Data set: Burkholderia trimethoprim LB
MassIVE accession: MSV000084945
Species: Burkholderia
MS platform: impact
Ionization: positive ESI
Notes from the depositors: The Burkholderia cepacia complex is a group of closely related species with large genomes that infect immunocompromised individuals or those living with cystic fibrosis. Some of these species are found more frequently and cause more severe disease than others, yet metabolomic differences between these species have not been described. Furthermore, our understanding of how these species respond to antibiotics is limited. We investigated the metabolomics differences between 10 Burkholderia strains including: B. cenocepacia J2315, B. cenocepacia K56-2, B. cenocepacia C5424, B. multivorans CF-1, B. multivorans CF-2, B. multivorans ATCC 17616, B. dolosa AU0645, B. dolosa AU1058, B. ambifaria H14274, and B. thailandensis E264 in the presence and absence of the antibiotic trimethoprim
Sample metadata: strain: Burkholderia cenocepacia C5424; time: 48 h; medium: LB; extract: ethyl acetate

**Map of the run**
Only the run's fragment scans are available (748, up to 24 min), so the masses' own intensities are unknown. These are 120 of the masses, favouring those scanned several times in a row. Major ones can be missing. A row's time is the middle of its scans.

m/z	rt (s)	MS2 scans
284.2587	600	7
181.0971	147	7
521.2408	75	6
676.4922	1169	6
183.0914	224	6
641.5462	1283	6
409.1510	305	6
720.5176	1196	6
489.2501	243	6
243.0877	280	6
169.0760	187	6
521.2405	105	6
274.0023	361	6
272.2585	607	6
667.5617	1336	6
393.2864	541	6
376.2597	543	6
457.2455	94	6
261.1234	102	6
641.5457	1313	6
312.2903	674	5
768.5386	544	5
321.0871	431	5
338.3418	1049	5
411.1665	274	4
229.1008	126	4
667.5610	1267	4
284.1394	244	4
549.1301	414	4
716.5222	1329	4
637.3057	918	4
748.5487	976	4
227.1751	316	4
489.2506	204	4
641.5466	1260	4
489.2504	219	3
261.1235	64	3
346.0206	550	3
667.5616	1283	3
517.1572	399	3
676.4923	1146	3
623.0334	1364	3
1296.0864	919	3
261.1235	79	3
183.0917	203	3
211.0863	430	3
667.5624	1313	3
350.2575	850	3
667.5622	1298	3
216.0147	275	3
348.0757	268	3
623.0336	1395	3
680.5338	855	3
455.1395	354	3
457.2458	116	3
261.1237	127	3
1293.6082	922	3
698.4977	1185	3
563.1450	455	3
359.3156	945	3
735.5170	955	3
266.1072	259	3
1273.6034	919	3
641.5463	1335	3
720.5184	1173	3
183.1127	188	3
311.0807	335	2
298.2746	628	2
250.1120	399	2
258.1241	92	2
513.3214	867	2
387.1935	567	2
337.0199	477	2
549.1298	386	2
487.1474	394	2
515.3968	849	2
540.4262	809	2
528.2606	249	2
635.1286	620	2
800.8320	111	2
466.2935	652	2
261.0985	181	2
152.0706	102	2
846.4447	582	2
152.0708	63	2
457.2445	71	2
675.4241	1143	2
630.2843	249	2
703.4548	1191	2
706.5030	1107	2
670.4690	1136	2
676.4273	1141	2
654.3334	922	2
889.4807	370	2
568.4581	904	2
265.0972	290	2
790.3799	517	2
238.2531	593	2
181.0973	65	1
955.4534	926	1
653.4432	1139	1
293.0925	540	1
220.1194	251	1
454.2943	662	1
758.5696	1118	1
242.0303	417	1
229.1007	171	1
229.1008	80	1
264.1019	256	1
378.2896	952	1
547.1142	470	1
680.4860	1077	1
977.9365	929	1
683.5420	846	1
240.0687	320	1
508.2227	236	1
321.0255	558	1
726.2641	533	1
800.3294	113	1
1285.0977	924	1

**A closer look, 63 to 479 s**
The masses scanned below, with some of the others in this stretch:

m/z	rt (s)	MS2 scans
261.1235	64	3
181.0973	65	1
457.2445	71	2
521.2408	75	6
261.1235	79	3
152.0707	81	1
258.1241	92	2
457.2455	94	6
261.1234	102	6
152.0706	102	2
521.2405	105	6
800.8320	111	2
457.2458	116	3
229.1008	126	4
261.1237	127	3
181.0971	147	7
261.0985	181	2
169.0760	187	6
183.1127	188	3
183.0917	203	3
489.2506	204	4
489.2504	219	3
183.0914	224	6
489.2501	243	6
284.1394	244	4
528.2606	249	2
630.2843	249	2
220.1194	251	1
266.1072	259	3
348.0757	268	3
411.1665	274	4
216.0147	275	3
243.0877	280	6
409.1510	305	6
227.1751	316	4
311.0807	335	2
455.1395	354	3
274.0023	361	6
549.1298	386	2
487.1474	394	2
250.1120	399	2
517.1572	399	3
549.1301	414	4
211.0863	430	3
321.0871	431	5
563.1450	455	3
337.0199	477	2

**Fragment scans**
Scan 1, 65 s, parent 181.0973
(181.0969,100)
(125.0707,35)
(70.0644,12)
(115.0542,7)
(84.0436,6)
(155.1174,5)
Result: Composition C9H13N2O2+; not identified further. (p = 0.99).
Annotated peaks:
- 70.0644: C4H8N+ (loss of C5H5NO2)
- 84.0436: C4H6NO+ (loss of C5H7NO)
- 125.0707: C6H9N2O+ (loss of C3H4O)
- 181.0969: C9H13N2O2+ precursor

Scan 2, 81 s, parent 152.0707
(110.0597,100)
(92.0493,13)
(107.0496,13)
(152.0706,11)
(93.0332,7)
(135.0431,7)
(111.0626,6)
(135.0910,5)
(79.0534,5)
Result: Composition C8H10NO2+; not identified further. (p = 1.00).
Annotated peaks:
- 79.0534: C6H7+ (loss of C2H3NO2)
- 92.0493: C6H6N+ (loss of C2H4O2)
- 93.0332: C6H5O+ (loss of C2H5NO)
- 107.0496: C7H7O+ (loss of CH3NO)
- 110.0597: C6H8NO+ (loss of C2H2O)
- 135.0431: C8H7O2+ (loss of NH3)
- 152.0706: C8H10NO2+ precursor

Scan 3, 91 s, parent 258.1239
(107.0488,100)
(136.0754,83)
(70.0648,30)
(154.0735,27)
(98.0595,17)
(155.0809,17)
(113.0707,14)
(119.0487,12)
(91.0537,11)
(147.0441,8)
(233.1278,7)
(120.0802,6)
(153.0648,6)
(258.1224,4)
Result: Composition C14H16N3O2+; not identified further. (p = 0.96).
Annotated peaks:
- 70.0648: C4H8N+ (loss of C10H8N2O2)
- 91.0537: C7H7+ (loss of C7H9N3O2)
- 98.0595: C5H8NO+ (loss of C9H8N2O)
- 107.0488: C7H7O+ (loss of C7H9N3O)
- 113.0707: C5H9N2O+ (loss of C9H7NO)
- 119.0487: C8H7O+ (loss of C6H9N3O)
- 120.0802: C8H10N+ (loss of C6H6N2O2)
- 136.0754: C8H10NO+ (loss of C6H6N2O)
- 147.0441: C9H7O2+ (loss of C5H9N3)
- 153.0648: C7H9N2O2+ (loss of C7H7N)
- 154.0735: C7H10N2O2+•
- 155.0809: C7H11N2O2+ (loss of C7H5N)
- 258.1224: C14H16N3O2+ precursor

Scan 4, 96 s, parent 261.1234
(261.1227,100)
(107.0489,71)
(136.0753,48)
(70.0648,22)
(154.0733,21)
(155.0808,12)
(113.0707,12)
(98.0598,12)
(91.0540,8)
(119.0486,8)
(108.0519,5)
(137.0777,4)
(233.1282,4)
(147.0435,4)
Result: Neutral formula C14H16N2O3 ([M+H]+); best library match cyclo(tyrosyl-prolyl), SMILES O=C1C(Cc2ccc(O)cc2)N=C(O)C2CCCN12. (Organic acids and derivatives / Carboxylic acids and derivatives).
Annotated peaks:
- 70.0648: C4H8N+ pyrrolinium (proline/pyrrolidine immonium)
- 91.0540: C7H7+ benzyl/tropylium
- 98.0598: C5H8NO+ (loss of C9H9NO2)
- 107.0489: C7H7O+ hydroxybenzyl
- 113.0707: C5H9N2O+ (loss of C9H8O2)
- 119.0486: C8H7O+ (loss of C6H10N2O2)
- 136.0753: C8H10NO+ tyrosine immonium
- 147.0435: C9H7O2+ (loss of C5H10N2O)
- 154.0733: C7H10N2O2+•
- 155.0808: C7H11N2O2+ (*C1N=C(O)C2CCCN2C1=O)
- 233.1282: C13H17N2O2+ (loss of CO)
- 261.1227: C14H17N2O3+ precursor

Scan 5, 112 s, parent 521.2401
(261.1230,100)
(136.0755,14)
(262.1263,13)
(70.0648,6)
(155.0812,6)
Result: This mass peaks at the same time as that of scan 4, and together they fit one molecule, C14H16N2O3, as [M+H]+ there and [2M+H]+ here. That would make the ion C28H33N4O6+.
Annotated peaks:
- 70.0648: C4H8N+
- 136.0755: C8H10NO+
- 155.0812: C7H11N2O2+
- 261.1230: C14H17N2O3+

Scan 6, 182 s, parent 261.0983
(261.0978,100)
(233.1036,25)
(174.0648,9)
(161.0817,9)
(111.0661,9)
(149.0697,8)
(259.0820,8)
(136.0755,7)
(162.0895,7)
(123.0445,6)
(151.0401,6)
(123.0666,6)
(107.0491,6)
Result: Ion C12H13N4O3+, likely [M+H]+ of C12H12N4O3; structure open. (p = 0.94).
Structure candidates for C12H12N4O3 [M+H]+, most likely first:
- Nc1ncc(Cc2cc(O)c(C=O)c(O)c2)c(N)n1 (in silico) (16%)
- not listed (84%)
Annotated peaks:
- 107.0491: C7H7O+ (loss of C5H6N4O2)
- 111.0661: C4H7N4+ (loss of C8H6O3)
- 123.0445: C7H7O2+ (loss of C5H6N4O)
- 123.0666: C5H7N4+ (loss of C7H6O3)
- 136.0755: C8H10NO+ (loss of C4H3N3O2)
- 149.0697: C8H9N2O+ (loss of C4H4N2O2)
- 161.0817: C8H9N4+ (loss of C4H4O3)
- 162.0895: C8H10N4+•
- 174.0648: C9H8N3O+ (loss of C3H5NO2)
- 233.1036: C11H13N4O2+ (loss of CO)
- 261.0978: C12H13N4O3+ precursor

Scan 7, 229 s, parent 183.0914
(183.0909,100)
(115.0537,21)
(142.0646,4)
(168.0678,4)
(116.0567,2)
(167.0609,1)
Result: C12H10N2, seen as [M+H]+; assigned to Harman, Cc1nccc2c1[nH]c1ccccc12. (p = 0.93). Likely class: Harmala alkaloids.
Structure candidates for C12H10N2 [M+H]+, most likely first:
- Harman, Cc1nccc2c1[nH]c1ccccc12 (93%)
- not listed (7%)
Annotated peaks:
- 115.0537: C9H7+ (loss of C3H4N2)
- 142.0646: C10H8N+ (loss of C2H3N)
- 168.0678: C11H8N2+•
- 183.0909: C12H11N2+ precursor

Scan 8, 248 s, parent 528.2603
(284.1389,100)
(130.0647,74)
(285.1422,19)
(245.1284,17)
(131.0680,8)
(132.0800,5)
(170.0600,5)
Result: Composition C30H34N5O4+; not identified further. (p = 0.96). Likely class: Carboxylic acids and derivatives.
Annotated peaks:
- 130.0647: C9H8N+
- 132.0800: C9H10N+
- 170.0600: C11H8NO+
- 245.1284: C14H17N2O2+
- 284.1389: C16H18N3O2+

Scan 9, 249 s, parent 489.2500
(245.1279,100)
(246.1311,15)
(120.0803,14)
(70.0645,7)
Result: Composition C28H33N4O4+; not identified further. (p = 1.00). Likely class: Carboxylic acids and derivatives.
Annotated peaks:
- 70.0645: C4H8N+
- 120.0803: C8H10N+
- 245.1279: C14H17N2O2+

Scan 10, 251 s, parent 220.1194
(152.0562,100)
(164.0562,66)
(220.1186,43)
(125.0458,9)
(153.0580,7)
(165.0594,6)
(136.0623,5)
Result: Composition C10H14N5O+; not identified further. (p = 1.00).
Annotated peaks:
- 125.0458: C4H5N4O+ (loss of C6H9N)
- 152.0562: C5H6N5O+ (loss of C5H8)
- 164.0562: C6H6N5O+ (loss of C4H8)
- 220.1186: C10H14N5O+ precursor

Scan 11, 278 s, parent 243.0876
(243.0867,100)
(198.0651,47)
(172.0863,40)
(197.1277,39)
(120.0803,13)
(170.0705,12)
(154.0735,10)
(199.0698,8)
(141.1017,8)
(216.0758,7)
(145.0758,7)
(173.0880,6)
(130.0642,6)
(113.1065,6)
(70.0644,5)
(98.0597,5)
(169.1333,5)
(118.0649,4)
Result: C12H10N4O2, seen as [M+H]+; assigned to lumichrome, Cc1cc2nc3[nH]c(=O)[nH]c(=O)c3nc2cc1C. (p = 0.96).
Structure candidates for C12H10N4O2 [M+H]+, most likely first:
- lumichrome, Cc1cc2nc3[nH]c(=O)[nH]c(=O)c3nc2cc1C (96%)
- not listed (4%)
Annotated peaks:
- 118.0649: C8H8N+ (loss of C4H3N3O2)
- 130.0642: C9H8N+ (loss of C3H3N3O2)
- 145.0758: C9H9N2+ (loss of C3H2N2O2)
- 170.0705: C10H8N3+ (loss of C2H3NO2)
- 172.0863: C10H10N3+ (loss of C2HNO2)
- 198.0651: C11H8N3O+ (loss of CH3NO)
- 216.0758: C11H10N3O2+ (loss of HCN)
- 243.0867: C12H11N4O2+ precursor

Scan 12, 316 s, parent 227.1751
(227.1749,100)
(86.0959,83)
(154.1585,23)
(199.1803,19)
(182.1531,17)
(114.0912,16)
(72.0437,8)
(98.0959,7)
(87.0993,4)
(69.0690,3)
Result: Composition C12H23N2O2+; not identified further. (p = 1.00). Likely class: Carboxylic acids and derivatives.
Annotated peaks:
- 69.0690: C5H9+ (loss of C7H14N2O2)
- 72.0437: C3H6NO+ (loss of C9H17NO)
- 86.0959: C5H12N+ (loss of C7H11NO2)
- 98.0959: C6H12N+ (loss of C6H11NO2)
- 114.0912: C6H12NO+ (loss of C6H11NO)
- 154.1585: C10H20N+ (loss of C2H3NO2)
- 182.1531: C11H20NO+ (loss of CH3NO)
- 199.1803: C11H23N2O+ (loss of CO)
- 227.1749: C12H23N2O2+ precursor

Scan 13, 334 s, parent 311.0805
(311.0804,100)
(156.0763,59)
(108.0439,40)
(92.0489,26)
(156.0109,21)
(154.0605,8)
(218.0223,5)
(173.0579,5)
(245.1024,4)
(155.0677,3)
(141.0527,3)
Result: Putatively Sulfadimethoxine (C12H14N4O4S, [M+H]+): COc1cc(NS(=O)(=O)c2ccc(N)cc2)nc(OC)n1 The spectrum does not separate it from Sulfadoxine (COc1ncnc(NS(=O)(=O)c2ccc(N)cc2)c1OC).
Annotated peaks:
- 92.0489: C6H6N+
- 108.0439: C6H6NO+
- 154.0605: C6H8N3O2+ (loss of C6H7NO2S)
- 156.0109: C6H6NO2S+ (loss of C6H9N3O2)
- 156.0763: C6H10N3O2+ (loss of C6H5NO2S)
- 218.0223: C6H8N3O4S+ (loss of C6H7N)
- 245.1024: C12H13N4O2+ (loss of H2O2S)
- 311.0804: C12H15N4O4S+ precursor

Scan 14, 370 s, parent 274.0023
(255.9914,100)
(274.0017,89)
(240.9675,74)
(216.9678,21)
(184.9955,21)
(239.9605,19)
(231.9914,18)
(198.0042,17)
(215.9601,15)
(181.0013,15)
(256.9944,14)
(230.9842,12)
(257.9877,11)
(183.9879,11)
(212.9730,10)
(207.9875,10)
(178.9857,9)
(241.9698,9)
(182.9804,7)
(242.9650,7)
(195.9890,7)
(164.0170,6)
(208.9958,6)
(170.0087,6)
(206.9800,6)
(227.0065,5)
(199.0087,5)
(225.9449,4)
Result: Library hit: 7-hydroxy-5,8-bis(methylsulanyl)-4H-1,4-benzothiazin-3-one; C10H11NO2S3; [M+H]+; CSc1cc(O)c(SC)c2c1NC(=O)CS2.
Annotated peaks:
- 170.0087: C7H8NS2+ (loss of C3H4O2S)
- 181.0013: C8H7NS2+•
- 183.9879: C7H6NOS2+ (loss of C3H6OS)
- 184.9955: C7H7NOS2+•
- 198.0042: C8H8NOS2+ (loss of C2H4OS)
- 207.9875: C9H6NOS2+
- 212.9730: C8H7NS3+•
- 215.9601: C7H6NOS3+ (loss of C3H6O)
- 216.9678: C7H7NOS3+•
- 230.9842: C8H9NOS3+•
- 231.9914: C8H10NOS3+ (loss of C2H2O)
- 239.9605: C9H6NOS3+
- 240.9675: C9H7NOS3+•
- 255.9914: C10H10NOS3+ (loss of H2O)
- 274.0017: C10H12NO2S3+ precursor

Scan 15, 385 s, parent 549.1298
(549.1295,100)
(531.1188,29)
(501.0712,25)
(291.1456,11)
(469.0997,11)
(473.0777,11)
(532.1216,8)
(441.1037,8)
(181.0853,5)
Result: Formula only (level 4): ion C25H22FN8O2S2+; adduct uncertain.
Annotated peaks:
- 441.1037: C22H14FN8S+ (loss of C3H8O2S)
- 473.0777: C24H16FN5OS2+•
- 531.1188: C25H20FN8OS2+ (loss of H2O)
- 549.1295: C25H22FN8O2S2+ precursor

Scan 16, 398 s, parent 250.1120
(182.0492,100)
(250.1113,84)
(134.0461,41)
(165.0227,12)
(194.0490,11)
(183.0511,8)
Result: Ion C11H16N5S+, likely [M+H]+ of C11H15N5S; structure open. (p = 0.98).
Structure candidates for C11H15N5S [M+H]+, most likely first:
- N-(3-methylbut-2-enyl)-2-methylsulfanyl-7H-purin-6-amine, CSc1nc(NCC=C(C)C)c2[nH]cnc2n1 (34%)
- not listed (66%)
Annotated peaks:
- 134.0461: C5H4N5+ (loss of C6H12S)
- 165.0227: C6H5N4S+ (loss of C5H11N)
- 182.0492: C6H8N5S+ (loss of C5H8)
- 194.0490: C7H8N5S+ (loss of C4H8)
- 250.1113: C11H16N5S+ precursor

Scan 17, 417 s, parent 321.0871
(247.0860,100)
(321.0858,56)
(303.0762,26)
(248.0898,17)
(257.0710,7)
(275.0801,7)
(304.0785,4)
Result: Ion C18H13N2O4+, likely [M+H]+ of C18H12N2O4; structure open. (p = 0.73).
Annotated peaks:
- 247.0860: C16H11N2O+ (loss of C2H2O3)
- 257.0710: C17H9N2O+ (loss of CH2O2 + H2O)
- 275.0801: C17H11N2O2+ (loss of CH2O2)
- 303.0762: C18H11N2O3+ (loss of H2O)
- 321.0858: C18H13N2O4+ precursor

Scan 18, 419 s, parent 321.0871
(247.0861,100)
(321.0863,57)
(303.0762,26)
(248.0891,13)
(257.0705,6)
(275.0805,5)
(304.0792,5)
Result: Ion C18H13N2O4+, likely [M+H]+ of C18H12N2O4; structure open. (p = 0.73).
Annotated peaks:
- 247.0861: C16H11N2O+ (loss of C2H2O3)
- 257.0705: C17H9N2O+ (loss of CH2O2 + H2O)
- 275.0805: C17H11N2O2+ (loss of CH2O2)
- 303.0762: C18H11N2O3+ (loss of H2O)
- 321.0863: C18H13N2O4+ precursor

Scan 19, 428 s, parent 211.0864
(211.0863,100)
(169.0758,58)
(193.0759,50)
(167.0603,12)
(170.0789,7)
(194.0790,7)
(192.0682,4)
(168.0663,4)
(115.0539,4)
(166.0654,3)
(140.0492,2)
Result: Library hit: 1-acetyl beta carboline; C13H10N2O; [M+H]+; CC(=O)c1nccc2c1[nH]c1ccccc12.
Annotated peaks:
- 166.0654: C12H8N+ (loss of CH3NO)
- 167.0603: C11H7N2+ (loss of C2H4O)
- 169.0758: C11H9N2+ (loss of C2H2O)
- 193.0759: C13H9N2+ (loss of H2O)
- 211.0863: C13H11N2O+ precursor

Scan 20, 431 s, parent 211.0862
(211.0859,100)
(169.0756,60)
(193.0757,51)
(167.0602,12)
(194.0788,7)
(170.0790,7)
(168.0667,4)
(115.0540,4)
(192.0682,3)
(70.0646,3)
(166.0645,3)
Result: 1-acetyl beta carboline, C13H10N2O, [M+H]+, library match (level 2). SMILES CC(=O)c1nccc2c1[nH]c1ccccc12. Class: Alkaloids and derivatives / Harmala alkaloids.
Annotated peaks:
- 166.0645: C12H8N+ (loss of CH3NO)
- 167.0602: C11H7N2+ (loss of C2H4O)
- 169.0756: C11H9N2+ (loss of C2H2O)
- 193.0757: C13H9N2+ (loss of H2O)
- 211.0859: C13H11N2O+ precursor

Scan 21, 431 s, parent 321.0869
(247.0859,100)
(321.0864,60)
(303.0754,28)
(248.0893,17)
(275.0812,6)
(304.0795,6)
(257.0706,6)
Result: Ion C18H13N2O4+, likely [M+H]+ of C18H12N2O4; structure open. (p = 0.73).
Annotated peaks:
- 247.0859: C16H11N2O+ (loss of C2H2O3)
- 257.0706: C17H9N2O+ (loss of CH2O2 + H2O)
- 275.0812: C17H11N2O2+ (loss of CH2O2)
- 303.0754: C18H11N2O3+ (loss of H2O)
- 321.0864: C18H13N2O4+ precursor

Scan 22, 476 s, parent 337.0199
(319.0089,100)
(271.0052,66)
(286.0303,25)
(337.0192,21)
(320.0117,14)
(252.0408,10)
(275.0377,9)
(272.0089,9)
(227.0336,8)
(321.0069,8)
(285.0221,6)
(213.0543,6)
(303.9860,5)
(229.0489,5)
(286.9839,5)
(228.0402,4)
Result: Ion C15H13O5S2+, likely [M+H]+ of C15H12O5S2; structure open. (p = 0.93).
Annotated peaks:
- 213.0543: C13H9O3+ (loss of C2H4O2S2)
- 227.0336: C13H7O4+ (loss of C2H6OS2)
- 229.0489: C13H9O4+ (loss of C2H4OS2)
- 252.0408: C15H8O4+•
- 319.0089: C15H11O4S2+ (loss of H2O)
- 337.0192: C15H13O5S2+ precursor

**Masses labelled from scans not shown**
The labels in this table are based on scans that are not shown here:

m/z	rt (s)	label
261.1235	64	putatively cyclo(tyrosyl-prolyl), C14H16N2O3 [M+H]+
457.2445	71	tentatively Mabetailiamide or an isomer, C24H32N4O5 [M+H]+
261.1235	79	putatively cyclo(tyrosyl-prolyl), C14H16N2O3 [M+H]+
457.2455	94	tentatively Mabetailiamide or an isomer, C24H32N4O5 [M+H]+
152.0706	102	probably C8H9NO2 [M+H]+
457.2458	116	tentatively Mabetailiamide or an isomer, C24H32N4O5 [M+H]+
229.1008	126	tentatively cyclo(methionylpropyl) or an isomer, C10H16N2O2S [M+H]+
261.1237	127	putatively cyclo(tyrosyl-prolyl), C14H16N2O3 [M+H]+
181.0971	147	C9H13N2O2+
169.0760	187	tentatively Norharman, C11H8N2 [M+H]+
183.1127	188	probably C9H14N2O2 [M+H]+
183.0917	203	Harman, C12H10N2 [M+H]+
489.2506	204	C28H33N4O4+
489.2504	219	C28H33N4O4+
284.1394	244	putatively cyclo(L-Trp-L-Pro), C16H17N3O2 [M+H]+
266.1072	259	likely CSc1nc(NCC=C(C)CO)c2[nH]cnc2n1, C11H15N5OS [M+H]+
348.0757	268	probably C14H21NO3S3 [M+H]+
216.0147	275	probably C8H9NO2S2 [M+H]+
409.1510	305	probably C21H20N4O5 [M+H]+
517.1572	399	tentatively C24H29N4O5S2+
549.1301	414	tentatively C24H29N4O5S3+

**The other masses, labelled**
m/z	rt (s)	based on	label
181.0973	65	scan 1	C9H13N2O2+
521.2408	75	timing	probably [2M+H]+ of the molecule that gives 261.1235 (putatively cyclo(tyrosyl-prolyl))
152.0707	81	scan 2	C8H10NO2+
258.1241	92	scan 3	C14H16N3O2+
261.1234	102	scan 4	putatively cyclo(tyrosyl-prolyl), C14H16N2O3 [M+H]+
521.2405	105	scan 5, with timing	probably [2M+H]+ of the molecule that gives 261.1234 (putatively cyclo(tyrosyl-prolyl))
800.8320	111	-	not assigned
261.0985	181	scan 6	probably C12H12N4O3 [M+H]+
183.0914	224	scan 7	Harman, C12H10N2 [M+H]+
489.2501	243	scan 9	C28H33N4O4+
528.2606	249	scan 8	C30H34N5O4+
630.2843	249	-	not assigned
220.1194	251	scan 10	C10H14N5O+
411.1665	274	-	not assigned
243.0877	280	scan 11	lumichrome, C12H10N4O2 [M+H]+
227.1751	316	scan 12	C12H23N2O2+
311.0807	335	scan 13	putatively Sulfadimethoxine or an isomer, C12H14N4O4S [M+H]+, often an added standard
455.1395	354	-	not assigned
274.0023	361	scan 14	putatively 7-hydroxy-5,8-bis(methylsulanyl)-4H-1,4-benzothiazin-3-one, C10H11NO2S3 [M+H]+
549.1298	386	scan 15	C25H22FN8O2S2+
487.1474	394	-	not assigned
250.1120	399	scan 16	probably C11H15N5S [M+H]+
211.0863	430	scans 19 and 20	putatively 1-acetyl beta carboline, C13H10N2O [M+H]+
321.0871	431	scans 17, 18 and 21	probably C18H12N2O4 [M+H]+
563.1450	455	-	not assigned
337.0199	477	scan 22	probably C15H12O5S2 [M+H]+

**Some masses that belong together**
- At 79 s, 2 masses probably come from one molecule, putatively cyclo(tyrosyl-prolyl) (C14H16N2O3): 261.1235 [M+H]+ and 521.2408 [2M+H]+.
- At 102 s, 2 masses probably come from one molecule, putatively cyclo(tyrosyl-prolyl) (C14H16N2O3): 261.1234 [M+H]+ and 521.2405 [2M+H]+.